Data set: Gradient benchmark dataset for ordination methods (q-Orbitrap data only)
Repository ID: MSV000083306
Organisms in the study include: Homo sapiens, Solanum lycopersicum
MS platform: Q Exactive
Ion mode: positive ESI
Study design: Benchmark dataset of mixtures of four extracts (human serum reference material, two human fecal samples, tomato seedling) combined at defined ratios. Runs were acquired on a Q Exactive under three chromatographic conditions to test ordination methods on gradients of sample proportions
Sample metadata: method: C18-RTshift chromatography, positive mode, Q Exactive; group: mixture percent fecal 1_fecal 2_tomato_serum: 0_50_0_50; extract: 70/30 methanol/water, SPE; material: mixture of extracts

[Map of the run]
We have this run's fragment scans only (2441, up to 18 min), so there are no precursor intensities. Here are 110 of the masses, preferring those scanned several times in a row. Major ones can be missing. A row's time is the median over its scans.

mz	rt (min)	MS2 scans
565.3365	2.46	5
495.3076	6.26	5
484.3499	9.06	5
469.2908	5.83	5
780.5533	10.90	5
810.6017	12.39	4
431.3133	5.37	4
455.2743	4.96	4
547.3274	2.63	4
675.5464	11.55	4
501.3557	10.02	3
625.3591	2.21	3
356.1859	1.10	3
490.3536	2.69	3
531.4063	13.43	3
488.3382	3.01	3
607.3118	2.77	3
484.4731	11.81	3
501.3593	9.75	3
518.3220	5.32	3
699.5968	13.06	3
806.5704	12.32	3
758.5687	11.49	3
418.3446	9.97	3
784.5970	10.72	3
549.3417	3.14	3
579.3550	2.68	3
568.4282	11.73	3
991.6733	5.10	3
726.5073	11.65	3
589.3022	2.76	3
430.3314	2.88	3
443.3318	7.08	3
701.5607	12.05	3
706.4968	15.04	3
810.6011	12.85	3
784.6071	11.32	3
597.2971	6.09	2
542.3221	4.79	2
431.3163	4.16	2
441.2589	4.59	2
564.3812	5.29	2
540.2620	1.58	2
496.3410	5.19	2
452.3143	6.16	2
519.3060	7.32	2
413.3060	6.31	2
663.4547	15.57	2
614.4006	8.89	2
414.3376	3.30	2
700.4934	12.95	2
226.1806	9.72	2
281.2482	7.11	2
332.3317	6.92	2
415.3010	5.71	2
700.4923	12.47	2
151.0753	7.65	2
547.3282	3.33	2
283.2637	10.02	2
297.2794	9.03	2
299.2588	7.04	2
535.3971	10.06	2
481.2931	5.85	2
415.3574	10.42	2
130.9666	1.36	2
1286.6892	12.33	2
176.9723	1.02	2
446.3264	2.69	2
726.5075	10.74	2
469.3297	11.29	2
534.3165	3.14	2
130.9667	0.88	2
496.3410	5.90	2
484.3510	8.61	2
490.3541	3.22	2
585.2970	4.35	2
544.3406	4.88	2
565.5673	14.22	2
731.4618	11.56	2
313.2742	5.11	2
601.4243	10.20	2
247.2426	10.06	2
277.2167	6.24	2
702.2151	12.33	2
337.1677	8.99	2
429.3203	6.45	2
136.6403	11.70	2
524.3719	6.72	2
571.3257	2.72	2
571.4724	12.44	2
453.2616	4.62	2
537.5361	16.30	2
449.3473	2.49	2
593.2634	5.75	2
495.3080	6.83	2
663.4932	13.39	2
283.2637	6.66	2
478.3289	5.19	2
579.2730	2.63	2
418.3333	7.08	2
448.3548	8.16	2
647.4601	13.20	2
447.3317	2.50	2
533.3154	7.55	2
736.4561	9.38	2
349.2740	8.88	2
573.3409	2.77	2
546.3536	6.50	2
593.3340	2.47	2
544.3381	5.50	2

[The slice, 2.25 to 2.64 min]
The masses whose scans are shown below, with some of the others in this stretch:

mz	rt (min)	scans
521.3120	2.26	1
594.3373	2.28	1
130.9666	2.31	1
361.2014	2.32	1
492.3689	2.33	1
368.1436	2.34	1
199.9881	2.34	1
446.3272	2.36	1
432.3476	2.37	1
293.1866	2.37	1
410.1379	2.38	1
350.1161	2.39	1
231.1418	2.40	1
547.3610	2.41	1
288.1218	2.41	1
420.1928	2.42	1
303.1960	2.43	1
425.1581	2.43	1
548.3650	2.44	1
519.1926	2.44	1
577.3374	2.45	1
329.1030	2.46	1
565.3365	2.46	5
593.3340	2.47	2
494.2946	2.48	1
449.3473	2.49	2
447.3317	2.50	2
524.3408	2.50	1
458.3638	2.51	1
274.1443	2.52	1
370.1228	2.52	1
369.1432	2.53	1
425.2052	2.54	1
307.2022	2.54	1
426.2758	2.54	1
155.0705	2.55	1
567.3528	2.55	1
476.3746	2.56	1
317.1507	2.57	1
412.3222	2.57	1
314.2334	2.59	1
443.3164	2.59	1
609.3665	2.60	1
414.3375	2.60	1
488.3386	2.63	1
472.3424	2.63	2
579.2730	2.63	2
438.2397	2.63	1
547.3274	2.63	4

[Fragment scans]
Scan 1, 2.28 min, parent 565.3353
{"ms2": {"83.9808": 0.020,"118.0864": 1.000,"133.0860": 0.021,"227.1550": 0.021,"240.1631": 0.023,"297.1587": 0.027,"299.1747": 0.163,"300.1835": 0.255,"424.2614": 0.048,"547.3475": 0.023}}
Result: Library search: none. No formula scored well. Fragments with one fitting formula: 118.0864 C5H12NO2+.

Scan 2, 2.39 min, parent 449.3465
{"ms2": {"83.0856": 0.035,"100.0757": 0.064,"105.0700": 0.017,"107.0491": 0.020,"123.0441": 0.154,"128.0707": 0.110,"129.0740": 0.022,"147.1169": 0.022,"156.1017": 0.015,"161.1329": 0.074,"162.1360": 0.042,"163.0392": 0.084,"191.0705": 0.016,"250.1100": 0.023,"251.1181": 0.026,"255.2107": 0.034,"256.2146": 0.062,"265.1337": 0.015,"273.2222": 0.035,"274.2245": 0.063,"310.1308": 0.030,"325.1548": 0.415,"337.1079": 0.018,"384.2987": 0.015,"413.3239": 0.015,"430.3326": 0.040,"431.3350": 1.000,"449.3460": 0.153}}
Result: Ion formula probably C27H46NO4+. What was isolated is the M+1 isotope of that ion.

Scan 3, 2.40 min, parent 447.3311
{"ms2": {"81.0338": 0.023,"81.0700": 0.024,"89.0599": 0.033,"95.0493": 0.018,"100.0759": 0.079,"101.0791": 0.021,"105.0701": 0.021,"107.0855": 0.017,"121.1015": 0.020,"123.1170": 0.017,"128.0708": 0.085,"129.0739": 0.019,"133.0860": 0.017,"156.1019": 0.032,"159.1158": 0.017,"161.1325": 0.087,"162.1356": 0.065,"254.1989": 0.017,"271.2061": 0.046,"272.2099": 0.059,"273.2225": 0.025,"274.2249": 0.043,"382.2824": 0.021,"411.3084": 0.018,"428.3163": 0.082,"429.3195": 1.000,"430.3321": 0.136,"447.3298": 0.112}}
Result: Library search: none. No formula scored well. Precursor loses H2O to 429.3195. Fragments with one fitting formula: 161.1325 C12H17+, 128.0708 C6H10NO2+, 100.0759 C5H10NO+.

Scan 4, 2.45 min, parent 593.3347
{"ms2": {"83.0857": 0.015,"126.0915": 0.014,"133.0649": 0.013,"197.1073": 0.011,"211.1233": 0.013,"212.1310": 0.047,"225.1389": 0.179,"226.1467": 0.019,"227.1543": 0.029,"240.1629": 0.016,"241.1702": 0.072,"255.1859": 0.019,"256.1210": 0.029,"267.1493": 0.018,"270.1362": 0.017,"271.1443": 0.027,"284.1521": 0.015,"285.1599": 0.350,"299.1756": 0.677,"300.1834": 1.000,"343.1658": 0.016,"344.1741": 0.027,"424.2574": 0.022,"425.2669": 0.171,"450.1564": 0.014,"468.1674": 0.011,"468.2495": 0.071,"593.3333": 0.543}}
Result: Ion formula probably C33H45N4O6+. Estimated probability 0.57.
Possible structures for C33H44N4O6 [M+H]+ (probability): 0.17 CCC1=C(C)C(Cc2[nH]c(C=C3N=C(CC4NC(=O)C(C)C4CC)C(C)=C3CCC(=O)O)c(CCC(=O)O)c2C)NC1=O (in silico) | 0.83 not listed
Peak assignments: 225.1389 C15H17N2+ | 241.1702 C16H21N2+ | 285.1599 C17H21N2O2+ | 299.1756 C18H23N2O2+ | 300.1834 C18H24N2O2+• | 425.2669 C25H35N3O3+• | 468.2495 C26H34N3O5+ | 593.3333 C33H45N4O6+ (precursor)

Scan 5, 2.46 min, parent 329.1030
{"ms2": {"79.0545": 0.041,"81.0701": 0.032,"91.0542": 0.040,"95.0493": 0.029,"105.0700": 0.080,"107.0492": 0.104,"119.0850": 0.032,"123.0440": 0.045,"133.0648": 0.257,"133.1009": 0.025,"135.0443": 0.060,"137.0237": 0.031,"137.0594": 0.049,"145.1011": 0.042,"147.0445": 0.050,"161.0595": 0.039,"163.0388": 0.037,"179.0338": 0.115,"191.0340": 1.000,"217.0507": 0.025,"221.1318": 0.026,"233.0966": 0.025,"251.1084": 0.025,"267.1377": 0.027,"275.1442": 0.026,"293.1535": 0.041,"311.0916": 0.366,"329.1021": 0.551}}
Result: The ion is C18H17O6+. Estimated probability 1.00.
Peak assignments: 79.0545 C6H7+ | 91.0542 C7H7+ | 105.0700 C8H9+ | 107.0492 C7H7O+ | 123.0440 C7H7O2+ | 133.0648 C9H9O+ | 135.0443 C8H7O2+ | 137.0594 C8H9O2+ | 145.1011 C11H13+ | 147.0445 C9H7O2+ | 179.0338 C9H7O4+ | 191.0340 C10H7O4+ | 311.0916 C18H15O5+ (loss of H2O) | 329.1021 C18H17O6+ (precursor)

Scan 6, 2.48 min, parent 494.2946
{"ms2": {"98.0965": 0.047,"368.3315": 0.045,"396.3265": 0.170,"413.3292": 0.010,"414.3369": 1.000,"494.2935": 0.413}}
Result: Likely formula C27H43NO5S ([M+H]+, ion C27H44NO5S+). Estimated probability 0.76.
Possible structures for C27H43NO5S [M+H]+ (probability): 0.10 CC1CCC2C(C)C3CCC4C(CC5C4CC(=O)C4CC(OS(=O)(=O)O)CCC45C)C3CN2C1 (in silico) | 0.03 CC1CCC2C(C)C3CCC4C(CC5C4CC(OS(=O)(=O)O)C4CC(=O)CCC45C)C3CN2C1 (in silico) | 0.87 not listed
Peak assignments: 98.0965 C6H12N+ | 368.3315 C26H42N+ | 396.3265 C27H42NO+ (loss of H2O4S) | 414.3369 C27H44NO2+ (loss of SO3) | 494.2935 C27H44NO5S+ (precursor)

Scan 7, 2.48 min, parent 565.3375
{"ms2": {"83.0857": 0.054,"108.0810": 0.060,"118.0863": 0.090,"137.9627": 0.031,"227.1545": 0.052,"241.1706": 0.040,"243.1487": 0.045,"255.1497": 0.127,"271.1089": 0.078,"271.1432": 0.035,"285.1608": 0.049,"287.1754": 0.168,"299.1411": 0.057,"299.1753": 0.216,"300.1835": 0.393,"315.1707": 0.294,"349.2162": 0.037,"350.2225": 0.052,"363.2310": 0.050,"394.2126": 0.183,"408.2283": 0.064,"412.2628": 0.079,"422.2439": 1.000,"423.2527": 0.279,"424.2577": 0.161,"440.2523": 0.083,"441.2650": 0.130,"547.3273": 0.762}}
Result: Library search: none. Ranked ion formulas (unconfirmed): C30H46N4NaO5+ 0.19. Precursor loses H2O to 547.3273. Fragments with one fitting formula: 118.0863 C5H12NO2+, 108.0810 C7H10N+, 83.0857 C6H11+.

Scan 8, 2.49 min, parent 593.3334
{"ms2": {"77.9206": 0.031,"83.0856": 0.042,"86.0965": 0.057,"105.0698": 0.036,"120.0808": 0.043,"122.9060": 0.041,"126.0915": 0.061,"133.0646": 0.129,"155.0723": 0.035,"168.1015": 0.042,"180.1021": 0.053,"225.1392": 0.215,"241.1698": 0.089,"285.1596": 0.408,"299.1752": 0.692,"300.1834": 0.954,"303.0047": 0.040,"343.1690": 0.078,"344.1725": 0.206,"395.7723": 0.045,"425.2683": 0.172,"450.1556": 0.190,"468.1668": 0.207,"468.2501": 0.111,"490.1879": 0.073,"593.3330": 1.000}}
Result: Ion formula probably C33H45N4O6+. Estimated probability 0.57.
Possible structures for C33H44N4O6 [M+H]+ (probability): 0.17 CCC1=C(C)C(Cc2[nH]c(C=C3N=C(CC4NC(=O)C(C)C4CC)C(C)=C3CCC(=O)O)c(CCC(=O)O)c2C)NC1=O (in silico) | 0.83 not listed
Peak assignments: 83.0856 C6H11+ | 86.0965 C5H12N+ | 120.0808 C8H10N+ | 126.0915 C7H12NO+ | 133.0646 C9H9O+ | 168.1015 C9H14NO2+ | 180.1021 C10H14NO2+ | 225.1392 C15H17N2+ | 241.1698 C16H21N2+ | 285.1596 C17H21N2O2+ | 299.1752 C18H23N2O2+ | 300.1834 C18H24N2O2+• | 343.1690 C24H23O2+ | 344.1725 C19H24N2O4+• | 425.2683 C27H37O4+ | 468.2501 C26H34N3O5+ | 593.3330 C33H45N4O6+ (precursor)

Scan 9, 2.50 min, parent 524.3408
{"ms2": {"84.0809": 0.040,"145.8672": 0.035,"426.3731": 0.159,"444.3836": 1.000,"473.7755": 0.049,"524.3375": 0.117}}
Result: The ion is C29H50NO5S+. Estimated probability 0.90.
Peak assignments: 84.0809 C5H10N+ | 426.3731 C29H48NO+ (loss of H2O4S) | 444.3836 C29H50NO2+ (loss of SO3) | 524.3375 C29H50NO5S+ (precursor)

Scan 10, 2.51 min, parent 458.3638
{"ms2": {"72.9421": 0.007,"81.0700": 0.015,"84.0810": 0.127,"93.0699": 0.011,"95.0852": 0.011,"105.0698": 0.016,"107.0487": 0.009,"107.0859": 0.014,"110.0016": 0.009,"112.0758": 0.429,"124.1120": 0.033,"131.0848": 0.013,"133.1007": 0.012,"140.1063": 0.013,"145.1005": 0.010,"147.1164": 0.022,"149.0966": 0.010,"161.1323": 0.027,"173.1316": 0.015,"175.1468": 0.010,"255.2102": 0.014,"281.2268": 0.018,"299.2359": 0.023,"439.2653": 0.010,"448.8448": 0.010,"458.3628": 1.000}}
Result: The ion is C29H48NO3+. Estimated probability 0.99.
Possible structures for C29H47NO3 [M+H]+ (probability): 0.17 CC1=C(CC2CCCC3CC(=O)CCC32C)C(C)CCC2(C1)OC1CC(C)CN(O)C1C2C | 0.07 CCOC12CC(C)CNC1C(C)C1C(CC3C4CCC5CC(=O)CCC5(C)C4CCC31C)O2 (in silico) | 0.03 CC(=O)N1CC(C)CCC12OC1CC3C4CCC5CC(O)CCC5(C)C4CCC3(C)C1C2C | 0.73 not listed
Peak assignments: 84.0810 C5H10N+ | 112.0758 C6H10NO+ | 124.1120 C8H14N+ | 147.1164 C11H15+ | 161.1323 C12H17+ | 281.2268 C21H29+ | 458.3628 C29H48NO3+ (precursor)

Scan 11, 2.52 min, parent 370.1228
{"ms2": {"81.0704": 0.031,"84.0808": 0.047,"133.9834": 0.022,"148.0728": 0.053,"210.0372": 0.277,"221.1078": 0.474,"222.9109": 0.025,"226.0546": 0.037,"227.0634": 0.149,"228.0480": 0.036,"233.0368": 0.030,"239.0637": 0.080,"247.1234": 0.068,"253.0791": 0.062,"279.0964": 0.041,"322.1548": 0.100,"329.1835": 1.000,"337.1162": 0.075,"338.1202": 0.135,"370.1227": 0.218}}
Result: The ion is C19H20N3O3S+. This scan alone may not settle the call. Some main peaks are unassigned, so the spectrum may be mixed.

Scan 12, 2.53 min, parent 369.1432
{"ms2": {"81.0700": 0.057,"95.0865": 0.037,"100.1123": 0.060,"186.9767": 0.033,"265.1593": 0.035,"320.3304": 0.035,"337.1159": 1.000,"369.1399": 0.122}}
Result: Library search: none. No formula scored well. Precursor loses CH4O to 337.1159. Fragments with one fitting formula: 100.1123 C6H14N+, 81.0700 C6H9+.

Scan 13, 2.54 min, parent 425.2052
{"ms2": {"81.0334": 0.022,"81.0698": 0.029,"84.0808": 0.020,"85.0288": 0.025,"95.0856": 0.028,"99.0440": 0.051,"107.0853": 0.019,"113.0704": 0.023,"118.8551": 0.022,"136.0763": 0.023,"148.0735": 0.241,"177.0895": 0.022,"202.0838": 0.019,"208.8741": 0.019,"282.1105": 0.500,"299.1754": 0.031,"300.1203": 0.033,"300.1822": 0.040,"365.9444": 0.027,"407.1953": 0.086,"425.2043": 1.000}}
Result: Ion formula probably C22H30N2NaO5+. This scan alone may not settle the call. Estimated probability 0.89.
Peak assignments: 81.0334 C5H5O+ | 81.0698 C6H9+ | 85.0288 C4H5O2+ | 95.0856 C7H11+ | 99.0440 C5H7O2+ | 113.0704 C5H9N2O+ | 136.0763 C8H10NO+ | 148.0735 C7H11NNaO+ | 177.0895 C9H14NaO2+ | 282.1105 C15H17NNaO3+ | 299.1754 C18H23N2O2+ | 300.1203 C15H19NNaO4+ | 407.1953 C22H28N2NaO4+ (loss of H2O) | 425.2043 C22H30N2NaO5+ (precursor)

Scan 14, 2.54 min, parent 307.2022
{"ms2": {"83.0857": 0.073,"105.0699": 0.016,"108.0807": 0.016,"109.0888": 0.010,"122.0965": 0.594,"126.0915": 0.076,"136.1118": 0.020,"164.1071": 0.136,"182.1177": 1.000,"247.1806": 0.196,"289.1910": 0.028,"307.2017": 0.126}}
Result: Ion formula probably C17H27N2O3+. Estimated probability 0.51.
Peak assignments: 83.0857 C6H11+ | 122.0965 C8H12N+ | 126.0915 C7H12NO+ | 164.1071 C10H14NO+ | 182.1177 C10H16NO2+ | 247.1806 C15H23N2O+ (loss of C2H4O2) | 307.2017 C17H27N2O3+ (precursor)

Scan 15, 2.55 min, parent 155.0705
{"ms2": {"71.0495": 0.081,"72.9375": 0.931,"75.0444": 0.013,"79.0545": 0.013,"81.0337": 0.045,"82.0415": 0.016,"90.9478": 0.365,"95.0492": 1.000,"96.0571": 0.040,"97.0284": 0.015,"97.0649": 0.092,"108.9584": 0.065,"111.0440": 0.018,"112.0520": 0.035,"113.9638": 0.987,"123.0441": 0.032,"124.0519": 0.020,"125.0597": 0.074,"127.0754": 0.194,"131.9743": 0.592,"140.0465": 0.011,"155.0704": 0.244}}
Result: The ion is C8H11O3+. Some main peaks are unassigned, so the spectrum may be mixed.

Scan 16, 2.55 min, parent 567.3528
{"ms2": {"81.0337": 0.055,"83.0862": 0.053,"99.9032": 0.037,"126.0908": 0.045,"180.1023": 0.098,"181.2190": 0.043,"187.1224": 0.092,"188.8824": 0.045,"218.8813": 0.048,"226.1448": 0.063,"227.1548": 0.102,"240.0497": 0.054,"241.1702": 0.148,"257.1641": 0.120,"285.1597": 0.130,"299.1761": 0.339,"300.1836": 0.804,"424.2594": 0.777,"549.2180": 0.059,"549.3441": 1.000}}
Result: Likely formula C32H46N4O5 ([M+H]+, ion C32H47N4O5+). Estimated probability 0.71.
Peak assignments: 81.0337 C5H5O+ | 83.0862 C6H11+ | 126.0908 C7H12NO+ | 180.1023 C10H14NO2+ | 187.1224 C12H15N2+ | 226.1448 C12H20NO3+ | 227.1548 C15H19N2+ | 241.1702 C16H21N2+ | 285.1597 C17H21N2O2+ | 299.1761 C18H23N2O2+ | 300.1836 C18H24N2O2+• | 424.2594 C25H34N3O3+ | 549.3441 C32H45N4O4+ (loss of H2O)

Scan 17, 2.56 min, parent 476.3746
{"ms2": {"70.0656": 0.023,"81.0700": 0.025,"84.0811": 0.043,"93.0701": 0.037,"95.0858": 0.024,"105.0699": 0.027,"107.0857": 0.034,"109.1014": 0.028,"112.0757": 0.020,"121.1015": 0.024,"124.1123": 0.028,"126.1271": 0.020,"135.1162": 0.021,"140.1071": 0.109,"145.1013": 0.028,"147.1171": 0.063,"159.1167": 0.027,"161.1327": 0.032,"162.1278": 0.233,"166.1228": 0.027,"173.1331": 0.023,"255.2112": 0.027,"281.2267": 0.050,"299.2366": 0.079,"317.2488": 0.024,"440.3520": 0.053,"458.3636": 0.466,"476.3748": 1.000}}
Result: The ion is C29H50NO4+. Estimated probability 0.98. Class: Steroids and steroid derivatives.
Peak assignments: 70.0656 C4H8N+ | 81.0700 C6H9+ | 84.0811 C5H10N+ | 93.0701 C7H9+ | 95.0858 C7H11+ | 105.0699 C8H9+ | 107.0857 C8H11+ | 109.1014 C8H13+ | 112.0757 C6H10NO+ | 124.1123 C8H14N+ | 126.1271 C8H16N+ | 135.1162 C10H15+ | 140.1071 C8H14NO+ | 145.1013 C11H13+ | 147.1171 C11H15+ | 159.1167 C12H15+ | 161.1327 C12H17+ | 162.1278 C11H16N+ | 166.1228 C10H16NO+ | 173.1331 C13H17+ | 255.2112 C19H27+ | 299.2366 C21H31O+ | 317.2488 C21H33O2+ | 440.3520 C29H46NO2+ (loss of 2 H2O) | 458.3636 C29H48NO3+ (loss of H2O) | 476.3748 C29H50NO4+ (precursor)

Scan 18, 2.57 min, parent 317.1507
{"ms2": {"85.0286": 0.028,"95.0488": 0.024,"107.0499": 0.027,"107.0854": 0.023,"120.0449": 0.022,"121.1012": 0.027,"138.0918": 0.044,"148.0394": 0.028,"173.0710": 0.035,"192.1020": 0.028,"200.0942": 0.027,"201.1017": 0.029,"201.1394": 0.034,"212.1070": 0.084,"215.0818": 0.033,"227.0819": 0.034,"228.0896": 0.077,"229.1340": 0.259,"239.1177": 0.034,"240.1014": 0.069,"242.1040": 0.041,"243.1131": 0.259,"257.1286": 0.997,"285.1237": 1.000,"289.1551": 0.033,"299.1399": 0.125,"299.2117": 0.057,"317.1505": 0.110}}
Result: Likely formula C17H20N2O4 ([M+H]+, ion C17H21N2O4+). Estimated probability 0.82.
Peak assignments: 138.0918 C8H12NO+ | 212.1070 C14H14NO+ | 229.1340 C14H17N2O+ (loss of C3H4O3) | 240.1014 C15H14NO2+ (loss of C2H7NO2) | 243.1131 C14H15N2O2+ (loss of C3H6O2) | 257.1286 C15H17N2O2+ (loss of C2H4O2) | 285.1237 C16H17N2O3+ (loss of CH4O) | 299.1399 C17H19N2O3+ (loss of H2O) | 317.1505 C17H21N2O4+ (precursor)

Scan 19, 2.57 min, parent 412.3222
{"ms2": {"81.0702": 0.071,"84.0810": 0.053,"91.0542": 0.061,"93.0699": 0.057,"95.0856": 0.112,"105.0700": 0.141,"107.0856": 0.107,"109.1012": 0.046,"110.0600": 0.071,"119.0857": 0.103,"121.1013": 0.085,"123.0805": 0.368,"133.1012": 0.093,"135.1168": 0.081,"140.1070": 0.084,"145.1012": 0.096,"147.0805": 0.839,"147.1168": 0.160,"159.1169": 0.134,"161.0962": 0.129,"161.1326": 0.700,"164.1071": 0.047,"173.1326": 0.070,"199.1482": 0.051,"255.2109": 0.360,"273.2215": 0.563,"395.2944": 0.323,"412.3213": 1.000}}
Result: Ion formula probably C27H42NO2+. Estimated probability 0.90.
Peak assignments: 81.0702 C6H9+ | 84.0810 C5H10N+ | 91.0542 C7H7+ | 93.0699 C7H9+ | 95.0856 C7H11+ | 105.0700 C8H9+ | 107.0856 C8H11+ | 109.1012 C8H13+ | 110.0600 C6H8NO+ | 119.0857 C9H11+ | 123.0805 C8H11O+ | 133.1012 C10H13+ | 135.1168 C10H15+ | 140.1070 C8H14NO+ | 145.1012 C11H13+ | 147.0805 C10H11O+ | 147.1168 C11H15+ | 159.1169 C12H15+ | 161.0962 C11H13O+ | 161.1326 C12H17+ | 164.1071 C10H14NO+ | 173.1326 C13H17+ | 199.1482 C15H19+ | 255.2109 C19H27+ | 273.2215 C19H29O+ | 395.2944 C27H39O2+ (loss of NH3) | 412.3213 C27H42NO2+ (precursor)

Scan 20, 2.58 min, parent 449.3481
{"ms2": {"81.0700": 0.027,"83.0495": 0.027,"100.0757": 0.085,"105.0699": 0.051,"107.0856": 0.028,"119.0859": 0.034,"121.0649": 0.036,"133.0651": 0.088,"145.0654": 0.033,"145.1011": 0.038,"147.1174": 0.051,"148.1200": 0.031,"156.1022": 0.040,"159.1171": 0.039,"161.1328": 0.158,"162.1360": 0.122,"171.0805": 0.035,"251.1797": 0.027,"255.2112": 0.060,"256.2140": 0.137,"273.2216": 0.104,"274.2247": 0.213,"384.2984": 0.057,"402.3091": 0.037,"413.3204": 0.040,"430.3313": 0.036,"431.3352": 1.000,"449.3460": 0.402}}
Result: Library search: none. No formula scored well. Fragments with one fitting formula: 161.1328 C12H17+, 147.1174 C11H15+, 105.0699 C8H9+, 100.0757 C5H10NO+.

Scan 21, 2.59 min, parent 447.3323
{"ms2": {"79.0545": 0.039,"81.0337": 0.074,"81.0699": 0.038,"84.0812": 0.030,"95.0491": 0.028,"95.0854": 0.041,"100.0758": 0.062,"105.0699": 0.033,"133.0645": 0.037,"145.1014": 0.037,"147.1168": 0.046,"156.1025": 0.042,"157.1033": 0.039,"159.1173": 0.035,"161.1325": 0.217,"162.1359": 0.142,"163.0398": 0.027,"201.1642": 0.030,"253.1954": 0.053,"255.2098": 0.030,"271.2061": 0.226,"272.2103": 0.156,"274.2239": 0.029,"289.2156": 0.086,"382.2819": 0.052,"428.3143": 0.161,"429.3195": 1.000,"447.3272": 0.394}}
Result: Ion formula probably C27H44NO4+. What was isolated is the M+1 isotope of that ion.

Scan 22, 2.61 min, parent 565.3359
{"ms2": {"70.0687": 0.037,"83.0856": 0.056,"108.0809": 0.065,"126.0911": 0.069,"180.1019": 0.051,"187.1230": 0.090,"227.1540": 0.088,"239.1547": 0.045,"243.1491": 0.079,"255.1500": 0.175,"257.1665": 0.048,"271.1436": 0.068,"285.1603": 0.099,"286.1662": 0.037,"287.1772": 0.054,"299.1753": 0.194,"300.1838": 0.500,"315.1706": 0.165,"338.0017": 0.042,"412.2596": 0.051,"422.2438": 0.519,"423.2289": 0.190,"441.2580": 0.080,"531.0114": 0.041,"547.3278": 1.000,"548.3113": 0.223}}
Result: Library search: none. Ranked ion formulas (unconfirmed): C30H46N4NaO5+ 0.43. Fragments with one fitting formula: 126.0911 C7H12NO+, 108.0809 C7H10N+, 83.0856 C6H11+.

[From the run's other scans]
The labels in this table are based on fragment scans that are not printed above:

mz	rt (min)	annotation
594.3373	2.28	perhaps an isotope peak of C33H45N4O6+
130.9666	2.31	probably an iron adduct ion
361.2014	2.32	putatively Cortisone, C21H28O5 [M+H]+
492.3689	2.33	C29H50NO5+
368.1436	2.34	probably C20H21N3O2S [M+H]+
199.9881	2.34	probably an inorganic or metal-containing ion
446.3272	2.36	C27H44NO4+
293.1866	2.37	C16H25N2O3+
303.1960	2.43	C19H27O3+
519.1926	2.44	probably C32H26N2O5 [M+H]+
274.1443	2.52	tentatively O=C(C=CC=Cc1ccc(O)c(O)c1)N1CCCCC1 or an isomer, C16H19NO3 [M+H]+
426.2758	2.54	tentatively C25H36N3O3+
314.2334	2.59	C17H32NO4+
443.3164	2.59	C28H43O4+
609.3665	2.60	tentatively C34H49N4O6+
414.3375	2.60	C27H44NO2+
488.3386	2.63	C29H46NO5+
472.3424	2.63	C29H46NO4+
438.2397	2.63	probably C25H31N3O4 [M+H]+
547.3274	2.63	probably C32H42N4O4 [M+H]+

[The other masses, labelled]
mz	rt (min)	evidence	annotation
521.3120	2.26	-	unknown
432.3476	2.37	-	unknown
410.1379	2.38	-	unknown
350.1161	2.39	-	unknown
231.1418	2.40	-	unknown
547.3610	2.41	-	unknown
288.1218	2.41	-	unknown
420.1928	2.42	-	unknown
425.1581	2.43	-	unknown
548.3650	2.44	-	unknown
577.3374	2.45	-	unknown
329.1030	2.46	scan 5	C18H17O6+
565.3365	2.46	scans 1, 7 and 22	unknown
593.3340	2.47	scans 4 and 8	tentatively C33H45N4O6+
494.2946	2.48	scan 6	probably C27H43NO5S [M+H]+
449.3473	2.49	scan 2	perhaps an isotope peak of C27H46NO4+
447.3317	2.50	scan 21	perhaps an isotope peak of C27H44NO4+
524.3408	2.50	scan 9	C29H50NO5S+
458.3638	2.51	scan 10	C29H48NO3+
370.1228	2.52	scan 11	probably C19H20N3O3S+ (the spectrum may be mixed)
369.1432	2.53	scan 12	unknown
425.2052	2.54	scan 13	tentatively C22H30N2NaO5+
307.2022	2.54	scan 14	tentatively C17H27N2O3+
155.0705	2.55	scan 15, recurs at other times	probably C8H11O3+ (the spectrum may be mixed) (perhaps background, or a peak's tail)
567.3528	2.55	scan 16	probably C32H46N4O5 [M+H]+
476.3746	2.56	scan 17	C29H50NO4+
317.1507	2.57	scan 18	probably C17H20N2O4 [M+H]+
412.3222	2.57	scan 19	tentatively C27H42NO2+
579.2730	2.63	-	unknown